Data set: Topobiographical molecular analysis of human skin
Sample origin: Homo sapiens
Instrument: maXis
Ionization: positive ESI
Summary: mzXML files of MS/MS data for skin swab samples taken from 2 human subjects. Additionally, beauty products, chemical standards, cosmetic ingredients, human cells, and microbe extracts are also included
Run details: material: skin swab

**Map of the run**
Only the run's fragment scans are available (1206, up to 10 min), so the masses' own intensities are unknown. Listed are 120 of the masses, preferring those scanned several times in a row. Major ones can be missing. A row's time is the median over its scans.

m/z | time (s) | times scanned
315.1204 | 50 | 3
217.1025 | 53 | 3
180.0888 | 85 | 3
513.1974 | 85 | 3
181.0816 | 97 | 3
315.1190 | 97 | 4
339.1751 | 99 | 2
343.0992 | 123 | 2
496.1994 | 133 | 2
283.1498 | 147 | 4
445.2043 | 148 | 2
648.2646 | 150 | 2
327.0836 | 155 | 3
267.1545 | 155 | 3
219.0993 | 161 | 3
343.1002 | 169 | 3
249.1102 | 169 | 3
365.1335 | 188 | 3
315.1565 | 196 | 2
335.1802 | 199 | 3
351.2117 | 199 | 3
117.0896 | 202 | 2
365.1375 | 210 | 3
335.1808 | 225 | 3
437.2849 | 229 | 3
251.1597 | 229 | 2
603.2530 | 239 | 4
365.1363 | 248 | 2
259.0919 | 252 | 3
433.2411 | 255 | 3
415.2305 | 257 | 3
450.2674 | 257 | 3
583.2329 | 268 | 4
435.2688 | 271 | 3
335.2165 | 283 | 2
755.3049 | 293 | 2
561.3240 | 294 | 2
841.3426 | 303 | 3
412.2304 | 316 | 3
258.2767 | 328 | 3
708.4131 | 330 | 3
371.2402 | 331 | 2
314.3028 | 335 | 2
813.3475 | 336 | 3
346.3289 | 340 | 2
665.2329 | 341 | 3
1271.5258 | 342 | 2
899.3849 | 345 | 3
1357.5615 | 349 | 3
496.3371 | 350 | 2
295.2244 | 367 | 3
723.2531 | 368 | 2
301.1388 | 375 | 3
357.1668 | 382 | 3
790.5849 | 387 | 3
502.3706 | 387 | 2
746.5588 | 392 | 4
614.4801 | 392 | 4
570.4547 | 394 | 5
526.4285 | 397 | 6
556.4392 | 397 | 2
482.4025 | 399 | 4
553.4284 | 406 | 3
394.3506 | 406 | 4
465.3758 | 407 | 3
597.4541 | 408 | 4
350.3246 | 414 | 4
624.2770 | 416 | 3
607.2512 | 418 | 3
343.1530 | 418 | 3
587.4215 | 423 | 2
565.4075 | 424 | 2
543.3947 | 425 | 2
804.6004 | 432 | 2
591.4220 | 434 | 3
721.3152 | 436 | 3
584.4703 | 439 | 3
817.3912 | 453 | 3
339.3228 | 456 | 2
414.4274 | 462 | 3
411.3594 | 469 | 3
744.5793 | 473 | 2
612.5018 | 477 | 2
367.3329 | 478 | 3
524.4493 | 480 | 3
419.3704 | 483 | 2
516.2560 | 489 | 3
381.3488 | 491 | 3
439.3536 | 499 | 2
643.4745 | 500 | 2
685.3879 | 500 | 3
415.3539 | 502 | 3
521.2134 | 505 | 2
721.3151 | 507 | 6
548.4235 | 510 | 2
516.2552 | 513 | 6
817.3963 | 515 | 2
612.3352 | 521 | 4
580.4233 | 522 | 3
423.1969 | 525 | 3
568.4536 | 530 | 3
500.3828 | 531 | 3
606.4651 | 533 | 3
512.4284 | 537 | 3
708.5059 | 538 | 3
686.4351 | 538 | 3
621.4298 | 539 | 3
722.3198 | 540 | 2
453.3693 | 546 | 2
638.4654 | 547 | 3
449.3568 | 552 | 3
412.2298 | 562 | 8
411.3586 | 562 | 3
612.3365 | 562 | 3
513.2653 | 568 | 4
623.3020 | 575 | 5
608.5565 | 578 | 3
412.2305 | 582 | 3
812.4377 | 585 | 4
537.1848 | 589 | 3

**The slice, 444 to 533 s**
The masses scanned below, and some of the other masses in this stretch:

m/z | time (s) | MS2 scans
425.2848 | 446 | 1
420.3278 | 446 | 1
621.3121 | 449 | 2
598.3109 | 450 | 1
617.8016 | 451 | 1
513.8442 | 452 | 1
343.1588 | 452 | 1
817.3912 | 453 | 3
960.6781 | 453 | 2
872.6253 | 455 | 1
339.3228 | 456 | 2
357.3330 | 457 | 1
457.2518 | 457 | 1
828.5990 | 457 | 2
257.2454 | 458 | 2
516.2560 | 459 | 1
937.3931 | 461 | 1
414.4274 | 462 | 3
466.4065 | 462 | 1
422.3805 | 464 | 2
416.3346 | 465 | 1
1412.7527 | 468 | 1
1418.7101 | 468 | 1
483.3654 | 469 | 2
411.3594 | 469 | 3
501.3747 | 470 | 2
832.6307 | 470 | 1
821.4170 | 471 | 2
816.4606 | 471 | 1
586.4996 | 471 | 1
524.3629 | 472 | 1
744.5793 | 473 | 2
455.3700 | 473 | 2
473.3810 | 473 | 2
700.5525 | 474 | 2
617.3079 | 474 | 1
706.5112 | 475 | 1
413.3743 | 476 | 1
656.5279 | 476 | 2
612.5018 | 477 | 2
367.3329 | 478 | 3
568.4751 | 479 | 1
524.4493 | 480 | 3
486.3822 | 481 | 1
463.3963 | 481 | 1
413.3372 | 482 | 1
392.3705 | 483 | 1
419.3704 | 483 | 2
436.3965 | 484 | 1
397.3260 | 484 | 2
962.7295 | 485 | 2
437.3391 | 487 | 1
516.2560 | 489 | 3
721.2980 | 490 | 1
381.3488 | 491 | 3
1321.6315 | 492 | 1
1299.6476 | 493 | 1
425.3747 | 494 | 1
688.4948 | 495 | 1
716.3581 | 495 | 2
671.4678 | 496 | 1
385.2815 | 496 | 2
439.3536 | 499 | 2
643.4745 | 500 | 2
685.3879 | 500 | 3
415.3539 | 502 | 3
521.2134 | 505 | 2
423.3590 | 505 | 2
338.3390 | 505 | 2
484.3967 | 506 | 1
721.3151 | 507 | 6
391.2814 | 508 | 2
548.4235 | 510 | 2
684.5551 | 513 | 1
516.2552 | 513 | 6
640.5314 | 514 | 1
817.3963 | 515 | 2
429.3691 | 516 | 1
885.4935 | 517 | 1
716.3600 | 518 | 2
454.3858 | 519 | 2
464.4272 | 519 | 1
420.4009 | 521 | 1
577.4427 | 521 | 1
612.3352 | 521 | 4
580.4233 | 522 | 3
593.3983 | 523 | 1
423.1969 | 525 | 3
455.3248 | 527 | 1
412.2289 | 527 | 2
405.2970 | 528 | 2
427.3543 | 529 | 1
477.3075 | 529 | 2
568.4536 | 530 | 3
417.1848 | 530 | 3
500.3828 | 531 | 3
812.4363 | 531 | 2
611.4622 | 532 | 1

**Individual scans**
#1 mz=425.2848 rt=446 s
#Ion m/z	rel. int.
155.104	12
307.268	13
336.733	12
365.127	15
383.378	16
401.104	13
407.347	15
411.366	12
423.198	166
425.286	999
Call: Composition C22H42NaO6+; not identified further. This ion alone may not settle the call.

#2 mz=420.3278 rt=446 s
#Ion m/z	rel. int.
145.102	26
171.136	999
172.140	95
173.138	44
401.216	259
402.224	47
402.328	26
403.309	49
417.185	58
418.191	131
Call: Best ion formula, uncertain: C22H46NO6+. This ion alone may not settle the call. Estimated probability 0.65.
Peak formulas, by exact mass:
  m/z 171.136 C10H19O2+

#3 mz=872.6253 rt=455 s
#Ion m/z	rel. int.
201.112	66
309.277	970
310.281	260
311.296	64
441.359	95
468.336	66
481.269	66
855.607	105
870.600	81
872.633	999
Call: Likely formula C44H86O15 ([M+NH4]+, ion C44H90NO15+). This scan alone may not settle the call. Estimated probability 0.75.
Peak formulas, by exact mass:
  m/z 872.633 C44H90NO15+ (precursor)
  m/z 855.607 C44H87O15+ (NH3 lost)
  m/z 311.296 C20H39O2+
  m/z 309.277 C20H37O2+
  m/z 201.112 C10H17O4+
Chance of each structure for C44H86O15 [M+NH4]+:
  CCCCCCCCC=CCCCCCCCC(=O)OCCOCCOCCOCCOCCOCCOCCOCCOCCOCCOCCOCCOCCO (in silico): 0.14
  not listed: 0.86

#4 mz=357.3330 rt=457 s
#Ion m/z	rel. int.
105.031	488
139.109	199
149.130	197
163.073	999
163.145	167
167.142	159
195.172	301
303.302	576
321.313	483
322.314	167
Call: Likely formula C22H44O3 ([M+H]+, ion C22H45O3+).

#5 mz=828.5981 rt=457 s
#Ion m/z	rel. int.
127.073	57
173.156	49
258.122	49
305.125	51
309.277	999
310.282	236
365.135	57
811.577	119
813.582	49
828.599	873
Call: [M+NH4]+ of C42H82O14; a weak lead is CCCCCCCCC=CCCCCCCCC(=O)OCCOCCOCCOCCOCCOCCOCCOCCOCCOCCOCCOCCO or something close to it. This scan alone may not settle the call. Estimated probability 0.50.
Peak formulas, by exact mass:
  m/z 828.599 C42H86NO14+ (precursor)
  m/z 811.577 C42H83O14+ (NH3 lost)
  m/z 309.277 C20H37O2+
  m/z 127.073 C7H11O2+

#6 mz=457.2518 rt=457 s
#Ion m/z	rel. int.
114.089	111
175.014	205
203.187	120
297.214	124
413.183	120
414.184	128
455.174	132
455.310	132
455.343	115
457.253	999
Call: Best ion formula, uncertain: C25H38NaO6+. This ion alone may not settle the call.

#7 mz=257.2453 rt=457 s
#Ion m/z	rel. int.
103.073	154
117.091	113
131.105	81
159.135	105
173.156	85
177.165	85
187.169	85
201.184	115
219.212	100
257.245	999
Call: Best ion formula, uncertain: C16H33O2+.

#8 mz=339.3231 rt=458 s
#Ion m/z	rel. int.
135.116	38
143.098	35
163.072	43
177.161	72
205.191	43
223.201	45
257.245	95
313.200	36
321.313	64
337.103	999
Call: Best ion formula, uncertain: C22H43O2+. This scan alone may not settle the call. Much of the strong signal is not assigned to this ion.

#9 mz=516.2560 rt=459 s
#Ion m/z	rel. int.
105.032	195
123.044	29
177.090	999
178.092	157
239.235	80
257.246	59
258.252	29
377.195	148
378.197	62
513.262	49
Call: Likely formula C28H34O8 ([M+NH4]+, ion C28H38NO8+). Estimated probability 0.89. Class: Benzene and substituted derivatives.
Peak formulas, by exact mass:
  m/z 377.195 C21H29O6+ (C7H9NO2 lost)
  m/z 239.235 C16H31O+
  m/z 177.090 C11H13O2+
  m/z 105.032 C7H5O+

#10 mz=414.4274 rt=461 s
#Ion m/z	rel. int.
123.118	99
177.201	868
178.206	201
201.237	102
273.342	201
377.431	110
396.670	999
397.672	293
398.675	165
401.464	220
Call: Best ion formula, uncertain: C26H56NO2+. This scan alone may not settle the call. Much of the strong signal is not assigned to this ion.

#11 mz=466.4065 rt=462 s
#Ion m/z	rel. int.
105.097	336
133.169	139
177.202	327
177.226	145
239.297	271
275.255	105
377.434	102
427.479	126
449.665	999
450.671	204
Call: Best ion formula, uncertain: C25H56NO6+. This scan alone may not settle the call. Much of the strong signal is not assigned to this ion.

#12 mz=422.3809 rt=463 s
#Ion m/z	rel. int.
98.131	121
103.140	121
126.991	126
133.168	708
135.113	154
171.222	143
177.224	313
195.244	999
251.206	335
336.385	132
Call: Composition C23H52NO5+; not identified further. This scan alone may not settle the call. Much of the strong signal is not assigned to this ion.

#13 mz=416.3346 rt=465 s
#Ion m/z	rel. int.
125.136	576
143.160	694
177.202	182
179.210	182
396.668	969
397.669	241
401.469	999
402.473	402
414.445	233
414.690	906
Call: Best ion formula, uncertain: C23H46NO5+. This scan alone may not settle the call. Much of the strong signal is not assigned to this ion.

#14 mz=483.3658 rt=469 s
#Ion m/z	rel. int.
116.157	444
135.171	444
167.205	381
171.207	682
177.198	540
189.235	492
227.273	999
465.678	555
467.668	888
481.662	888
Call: Best ion formula, uncertain: C28H51O6+. This ion alone may not settle the call.

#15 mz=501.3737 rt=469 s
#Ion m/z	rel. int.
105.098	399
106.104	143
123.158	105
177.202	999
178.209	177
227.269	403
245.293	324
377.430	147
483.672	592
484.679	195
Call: Best ion formula, uncertain: C28H53O7+. This scan alone may not settle the call. Much of the strong signal is not assigned to this ion.

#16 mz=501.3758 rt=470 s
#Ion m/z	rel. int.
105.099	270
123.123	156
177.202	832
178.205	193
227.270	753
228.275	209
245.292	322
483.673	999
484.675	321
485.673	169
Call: Best ion formula, uncertain: C28H53O7+. This scan alone may not settle the call. Much of the strong signal is not assigned to this ion.

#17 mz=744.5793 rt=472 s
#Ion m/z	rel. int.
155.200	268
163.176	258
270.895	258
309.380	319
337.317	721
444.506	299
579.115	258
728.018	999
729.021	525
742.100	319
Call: Composition C38H82NO12+; not identified further. This scan alone may not settle the call.

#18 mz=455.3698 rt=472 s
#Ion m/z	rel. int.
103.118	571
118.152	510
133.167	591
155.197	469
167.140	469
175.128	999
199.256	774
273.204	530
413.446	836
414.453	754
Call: Best ion formula, uncertain: C27H51O5+. May be an in-source fragment.

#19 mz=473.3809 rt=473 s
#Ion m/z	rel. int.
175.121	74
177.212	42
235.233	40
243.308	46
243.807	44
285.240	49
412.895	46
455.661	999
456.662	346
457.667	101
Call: Composition C27H53O6+; not identified further. This scan alone may not settle the call. Much of the strong signal is not assigned to this ion.

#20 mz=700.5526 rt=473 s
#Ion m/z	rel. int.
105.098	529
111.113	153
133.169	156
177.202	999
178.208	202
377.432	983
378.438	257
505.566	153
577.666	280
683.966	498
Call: Best ion formula, uncertain: C36H78NO11+. This scan alone may not settle the call. Much of the strong signal is not assigned to this ion.

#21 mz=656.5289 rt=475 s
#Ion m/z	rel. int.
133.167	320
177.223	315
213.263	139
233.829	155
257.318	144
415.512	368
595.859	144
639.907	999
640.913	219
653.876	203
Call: Best ion formula, uncertain: C34H74NO10+. This scan alone may not settle the call.

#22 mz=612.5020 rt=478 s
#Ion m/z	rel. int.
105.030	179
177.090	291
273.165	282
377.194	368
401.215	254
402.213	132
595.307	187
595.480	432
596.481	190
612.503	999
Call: Best ion formula, uncertain: C32H70NO9+. This scan alone may not settle the call.

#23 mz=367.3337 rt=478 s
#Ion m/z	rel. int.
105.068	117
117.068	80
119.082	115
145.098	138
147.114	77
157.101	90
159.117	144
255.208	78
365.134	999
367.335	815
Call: Composition C27H43+; not identified further.

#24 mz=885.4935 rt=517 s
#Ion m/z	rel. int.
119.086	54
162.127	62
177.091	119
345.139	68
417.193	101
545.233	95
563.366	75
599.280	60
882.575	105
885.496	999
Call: Likely formula C47H74O14 ([M+Na]+, ion C47H74NaO14+). This ion alone may not settle the call. Estimated probability 0.76.
Peak formulas, by exact mass:
  m/z 885.496 C47H74NaO14+ (precursor)
  m/z 345.139 C12H25O11+
  m/z 177.091 C11H13O2+
  m/z 119.086 C9H11+

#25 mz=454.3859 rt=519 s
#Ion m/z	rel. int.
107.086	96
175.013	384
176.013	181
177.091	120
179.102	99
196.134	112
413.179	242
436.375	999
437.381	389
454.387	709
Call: Best ion formula, uncertain: C27H52NO4+. This scan alone may not settle the call. Estimated probability 0.70.
Peak formulas, by exact mass:
  m/z 454.387 C27H52NO4+ (precursor)
  m/z 436.375 C27H50NO3+ (H2O lost)
  m/z 196.134 C11H18NO2+
  m/z 177.091 C11H13O2+
  m/z 107.086 C8H11+

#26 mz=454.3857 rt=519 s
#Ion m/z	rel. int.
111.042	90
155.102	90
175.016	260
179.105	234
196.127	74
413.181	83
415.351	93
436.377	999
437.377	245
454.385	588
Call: Best ion formula, uncertain: C27H52NO4+. This scan alone may not settle the call. Estimated probability 0.71.
Peak formulas, by exact mass:
  m/z 454.385 C27H52NO4+ (precursor)
  m/z 436.377 C27H50NO3+ (H2O lost)
  m/z 179.105 C11H15O2+
  m/z 111.042 C6H7O2+

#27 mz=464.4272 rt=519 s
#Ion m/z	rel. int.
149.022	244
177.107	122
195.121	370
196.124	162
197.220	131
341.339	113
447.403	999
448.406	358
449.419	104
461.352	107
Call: Best ion formula, uncertain: C26H58NO5+. This scan alone may not settle the call. Estimated probability 0.73.
Peak formulas, by exact mass:
  m/z 447.403 C26H55O5+ (NH3 lost)
  m/z 195.121 C8H19O5+
Chance of each structure for C26H54O5 [M+NH4]+:
  2-[2-[2-(2-octadecoxyethoxy)ethoxy]ethoxy]ethanol, CCCCCCCCCCCCCCCCCCOCCOCCOCCOCCO: 0.24
  not listed: 0.76

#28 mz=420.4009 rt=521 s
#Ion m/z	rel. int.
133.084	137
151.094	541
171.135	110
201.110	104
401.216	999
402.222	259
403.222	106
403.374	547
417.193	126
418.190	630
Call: Best ion formula, uncertain: C24H54NO4+. This scan alone may not settle the call. Much of the strong signal is not assigned to this ion.

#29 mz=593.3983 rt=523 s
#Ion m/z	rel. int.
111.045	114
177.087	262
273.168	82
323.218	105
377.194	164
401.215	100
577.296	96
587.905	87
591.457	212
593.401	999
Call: Likely formula C32H58O8 ([M+Na]+, ion C32H58NaO8+). Estimated probability 0.88. Class: Fatty Acyls. This ion alone may not settle the call.
Peak formulas, by exact mass:
  m/z 593.401 C32H58NaO8+ (precursor)
  m/z 377.194 C19H30NaO6+
  m/z 177.087 C9H14NaO2+
  m/z 111.045 C6H7O2+

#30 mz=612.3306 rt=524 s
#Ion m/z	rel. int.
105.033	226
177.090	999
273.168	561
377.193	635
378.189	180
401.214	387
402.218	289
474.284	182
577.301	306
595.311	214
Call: Best ion formula, uncertain: C31H50NO11+. This scan alone may not settle the call. Estimated probability 0.55.
Peak formulas, by exact mass:
  m/z 595.311 C31H47O11+ (NH3 lost)
  m/z 577.301 C31H45O10+ (H2O + NH3 lost)
  m/z 401.214 C20H33O8+
  m/z 378.189 C20H28NO6+
  m/z 377.193 C21H29O6+
  m/z 273.168 C14H25O5+
  m/z 177.090 C11H13O2+
  m/z 105.033 C7H5O+

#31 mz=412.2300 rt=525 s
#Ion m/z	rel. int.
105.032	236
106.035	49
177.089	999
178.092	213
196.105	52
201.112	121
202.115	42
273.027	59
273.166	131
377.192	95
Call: Likely formula C21H30O7 ([M+NH4]+, ion C21H34NO7+). Estimated probability 0.75.
Peak formulas, by exact mass:
  m/z 377.192 C21H29O6+ (H2O + NH3 lost)
  m/z 273.166 C14H25O5+ (C7H9NO2 lost)
  m/z 201.112 C10H17O4+
  m/z 177.089 C11H13O2+
  m/z 105.032 C7H5O+

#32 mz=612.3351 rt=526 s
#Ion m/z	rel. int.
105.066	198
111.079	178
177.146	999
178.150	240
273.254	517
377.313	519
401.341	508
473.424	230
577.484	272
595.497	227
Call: Best ion formula, uncertain: C31H50NO11+. This scan alone may not settle the call. Estimated probability 0.77.
Peak formulas, by exact mass:
  m/z 401.341 C27H45O2+
  m/z 273.254 C20H33+
  m/z 177.146 C9H21O3+
  m/z 111.079 C7H11O+

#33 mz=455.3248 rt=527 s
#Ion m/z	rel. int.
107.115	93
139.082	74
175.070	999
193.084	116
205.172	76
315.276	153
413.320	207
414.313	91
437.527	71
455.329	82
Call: Best ion formula, uncertain: C26H48O4P+. This scan alone may not settle the call. Much of the strong signal is not assigned to this ion.

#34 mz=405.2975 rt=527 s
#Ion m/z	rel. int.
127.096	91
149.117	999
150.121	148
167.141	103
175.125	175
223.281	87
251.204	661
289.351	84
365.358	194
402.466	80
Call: Best ion formula, uncertain: C25H41O4+. This scan alone may not settle the call. Much of the strong signal is not assigned to this ion.

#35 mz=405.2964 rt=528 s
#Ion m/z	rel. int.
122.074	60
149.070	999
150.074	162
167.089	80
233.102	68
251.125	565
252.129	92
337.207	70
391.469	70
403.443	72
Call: Best ion formula, uncertain: C25H41O4+. This scan alone may not settle the call. Much of the strong signal is not assigned to this ion.

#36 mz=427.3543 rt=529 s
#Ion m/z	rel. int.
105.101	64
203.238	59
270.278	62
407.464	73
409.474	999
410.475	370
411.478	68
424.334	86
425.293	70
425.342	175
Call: Best ion formula, uncertain: C29H47O2+. This scan alone may not settle the call. Much of the strong signal is not assigned to this ion.

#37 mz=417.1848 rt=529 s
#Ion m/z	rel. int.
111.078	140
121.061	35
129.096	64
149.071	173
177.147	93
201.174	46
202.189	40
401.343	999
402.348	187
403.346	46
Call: Best ion formula, uncertain: C21H30NaO7+. This ion alone may not settle the call.

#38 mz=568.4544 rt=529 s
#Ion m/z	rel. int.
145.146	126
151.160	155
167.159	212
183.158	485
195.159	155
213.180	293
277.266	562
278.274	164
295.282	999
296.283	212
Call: Composition C33H62NO6+; not identified further. This scan alone may not settle the call. Much of the strong signal is not assigned to this ion.

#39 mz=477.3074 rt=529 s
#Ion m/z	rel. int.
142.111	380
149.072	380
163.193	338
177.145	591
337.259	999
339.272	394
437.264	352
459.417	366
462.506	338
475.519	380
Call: Best ion formula, uncertain: C26H47NaO4P+. This scan alone may not settle the call.

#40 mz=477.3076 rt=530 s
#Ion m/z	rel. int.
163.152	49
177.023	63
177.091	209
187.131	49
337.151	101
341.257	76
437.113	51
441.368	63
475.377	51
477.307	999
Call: Composition C26H47NaO4P+; not identified further. This scan alone may not settle the call.

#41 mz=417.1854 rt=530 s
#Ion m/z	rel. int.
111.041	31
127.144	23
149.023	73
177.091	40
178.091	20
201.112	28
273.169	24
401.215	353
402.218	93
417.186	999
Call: Best ion formula, uncertain: C21H30NaO7+. This ion alone may not settle the call.

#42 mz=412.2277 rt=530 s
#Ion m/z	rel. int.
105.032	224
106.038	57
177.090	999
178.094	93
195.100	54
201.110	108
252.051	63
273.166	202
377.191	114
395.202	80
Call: Likely formula C21H30O7 ([M+NH4]+, ion C21H34NO7+). Estimated probability 0.75.
Peak formulas, by exact mass:
  m/z 395.202 C21H31O7+ (NH3 lost)
  m/z 377.191 C21H29O6+ (H2O + NH3 lost)
  m/z 273.166 C14H25O5+ (C7H9NO2 lost)
  m/z 201.110 C10H17O4+
  m/z 195.100 C11H15O3+
  m/z 177.090 C11H13O2+
  m/z 105.032 C7H5O+

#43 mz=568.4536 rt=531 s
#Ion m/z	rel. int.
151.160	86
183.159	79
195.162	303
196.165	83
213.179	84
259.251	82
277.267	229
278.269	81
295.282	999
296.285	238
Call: Composition C33H62NO6+; not identified further. This scan alone may not settle the call. Estimated probability 0.93.

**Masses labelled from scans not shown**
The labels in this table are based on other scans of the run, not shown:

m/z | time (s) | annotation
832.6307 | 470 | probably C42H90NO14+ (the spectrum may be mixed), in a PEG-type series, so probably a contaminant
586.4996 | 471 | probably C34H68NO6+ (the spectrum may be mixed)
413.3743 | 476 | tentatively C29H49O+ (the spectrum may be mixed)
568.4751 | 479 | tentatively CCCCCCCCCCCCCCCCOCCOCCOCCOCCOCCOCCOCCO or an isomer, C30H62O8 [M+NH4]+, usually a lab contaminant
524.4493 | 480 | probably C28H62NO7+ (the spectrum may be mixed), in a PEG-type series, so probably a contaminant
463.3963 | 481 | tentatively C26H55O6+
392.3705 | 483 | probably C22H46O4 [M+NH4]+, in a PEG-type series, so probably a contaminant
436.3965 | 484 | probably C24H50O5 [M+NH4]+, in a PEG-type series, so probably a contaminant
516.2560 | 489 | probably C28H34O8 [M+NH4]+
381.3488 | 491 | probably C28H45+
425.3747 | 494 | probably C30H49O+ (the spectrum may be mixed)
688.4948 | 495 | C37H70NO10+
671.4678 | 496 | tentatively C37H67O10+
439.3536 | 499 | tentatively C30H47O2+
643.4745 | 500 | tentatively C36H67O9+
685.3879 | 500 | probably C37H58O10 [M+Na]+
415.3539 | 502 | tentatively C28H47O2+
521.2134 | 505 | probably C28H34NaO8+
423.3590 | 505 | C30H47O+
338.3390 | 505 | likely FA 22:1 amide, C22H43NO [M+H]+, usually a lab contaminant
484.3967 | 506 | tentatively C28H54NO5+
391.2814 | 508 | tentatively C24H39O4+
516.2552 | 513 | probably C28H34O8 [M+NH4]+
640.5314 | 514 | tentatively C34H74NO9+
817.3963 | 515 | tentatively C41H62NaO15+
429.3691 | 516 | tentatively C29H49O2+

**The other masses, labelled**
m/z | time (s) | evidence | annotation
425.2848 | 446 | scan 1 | probably C22H42NaO6+
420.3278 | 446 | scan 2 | tentatively C22H46NO6+
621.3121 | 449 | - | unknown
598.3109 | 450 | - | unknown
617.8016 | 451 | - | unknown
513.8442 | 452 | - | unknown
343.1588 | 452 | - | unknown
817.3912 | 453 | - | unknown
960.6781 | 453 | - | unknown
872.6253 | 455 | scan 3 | probably C44H86O15 [M+NH4]+
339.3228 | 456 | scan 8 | tentatively C22H43O2+ (the spectrum may be mixed)
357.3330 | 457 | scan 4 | probably C22H44O3 [M+H]+
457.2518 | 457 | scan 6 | tentatively C25H38NaO6+
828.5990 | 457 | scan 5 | tentatively CCCCCCCCC=CCCCCCCCC(=O)OCCOCCOCCOCCOCCOCCOCCOCCOCCOCCOCCOCCO or an isomer, C42H82O14 [M+NH4]+, usually a lab contaminant
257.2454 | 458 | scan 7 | tentatively C16H33O2+
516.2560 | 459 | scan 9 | probably C28H34O8 [M+NH4]+
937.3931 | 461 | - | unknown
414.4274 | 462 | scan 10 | tentatively C26H56NO2+ (the spectrum may be mixed)
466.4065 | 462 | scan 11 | tentatively C25H56NO6+ (the spectrum may be mixed)
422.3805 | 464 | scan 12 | probably C23H52NO5+ (the spectrum may be mixed)
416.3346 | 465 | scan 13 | tentatively C23H46NO5+ (the spectrum may be mixed)
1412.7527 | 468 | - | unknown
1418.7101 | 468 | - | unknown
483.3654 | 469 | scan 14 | tentatively C28H51O6+
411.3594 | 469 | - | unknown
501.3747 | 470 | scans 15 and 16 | tentatively C28H53O7+ (the spectrum may be mixed)
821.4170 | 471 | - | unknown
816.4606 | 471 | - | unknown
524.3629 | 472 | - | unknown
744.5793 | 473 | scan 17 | probably C38H82NO12+, in a PEG-type series, so probably a contaminant
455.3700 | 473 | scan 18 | tentatively C27H51O5+
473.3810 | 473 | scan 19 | probably C27H53O6+ (the spectrum may be mixed)
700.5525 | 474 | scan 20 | tentatively C36H78NO11+ (the spectrum may be mixed), in a PEG-type series, so probably a contaminant
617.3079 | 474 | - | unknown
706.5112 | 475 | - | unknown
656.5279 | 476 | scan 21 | tentatively C34H74NO10+, in a PEG-type series, so probably a contaminant
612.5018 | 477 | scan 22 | tentatively C32H70NO9+, in a PEG-type series, so probably a contaminant
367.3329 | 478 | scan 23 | probably C27H43+
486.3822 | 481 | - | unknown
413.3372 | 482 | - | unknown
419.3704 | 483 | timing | probably [M+H]+ of the molecule that gives 436.3965 (C24H50O5), in a PEG-type series, so probably a contaminant
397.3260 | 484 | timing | probably [M+Na]+ of the molecule that gives 392.3705 (C22H46O4), in a PEG-type series, so probably a contaminant
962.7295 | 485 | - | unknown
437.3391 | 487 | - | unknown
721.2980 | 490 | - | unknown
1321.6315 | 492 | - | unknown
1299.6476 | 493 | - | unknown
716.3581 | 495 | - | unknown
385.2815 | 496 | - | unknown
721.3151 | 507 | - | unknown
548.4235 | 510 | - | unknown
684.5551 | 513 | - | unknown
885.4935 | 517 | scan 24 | probably C47H74O14 [M+Na]+
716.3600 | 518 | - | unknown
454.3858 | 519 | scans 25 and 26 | tentatively C27H52NO4+
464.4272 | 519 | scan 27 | tentatively C26H58NO5+
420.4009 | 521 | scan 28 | tentatively C24H54NO4+ (the spectrum may be mixed)
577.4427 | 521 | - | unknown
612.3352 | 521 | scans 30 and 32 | tentatively C31H50NO11+
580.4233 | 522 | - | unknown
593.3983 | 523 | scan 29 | probably C32H58O8 [M+Na]+
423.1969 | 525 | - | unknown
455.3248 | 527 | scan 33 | tentatively C26H48O4P+ (the spectrum may be mixed)
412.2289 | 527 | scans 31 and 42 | probably C21H30O7 [M+NH4]+
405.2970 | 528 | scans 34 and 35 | tentatively C25H41O4+ (the spectrum may be mixed)
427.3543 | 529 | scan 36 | tentatively C29H47O2+ (the spectrum may be mixed)
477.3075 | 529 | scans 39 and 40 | tentatively C26H47NaO4P+
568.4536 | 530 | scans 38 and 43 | probably C33H62NO6+ (the spectrum may be mixed)
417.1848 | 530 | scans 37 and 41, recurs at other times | tentatively C21H30NaO7+ (perhaps background, or a peak's tail)
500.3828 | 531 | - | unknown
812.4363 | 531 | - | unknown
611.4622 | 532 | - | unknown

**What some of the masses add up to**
- At 483 s, 2 masses probably come from one molecule, C22H46O4, in a PEG-type series, so probably a contaminant: 392.3705 [M+NH4]+ and 397.3260 [M+Na]+.
- At 484 s, 2 masses probably come from one molecule, C24H50O5, in a PEG-type series, so probably a contaminant: 436.3965 [M+NH4]+ and 419.3704 [M+H]+.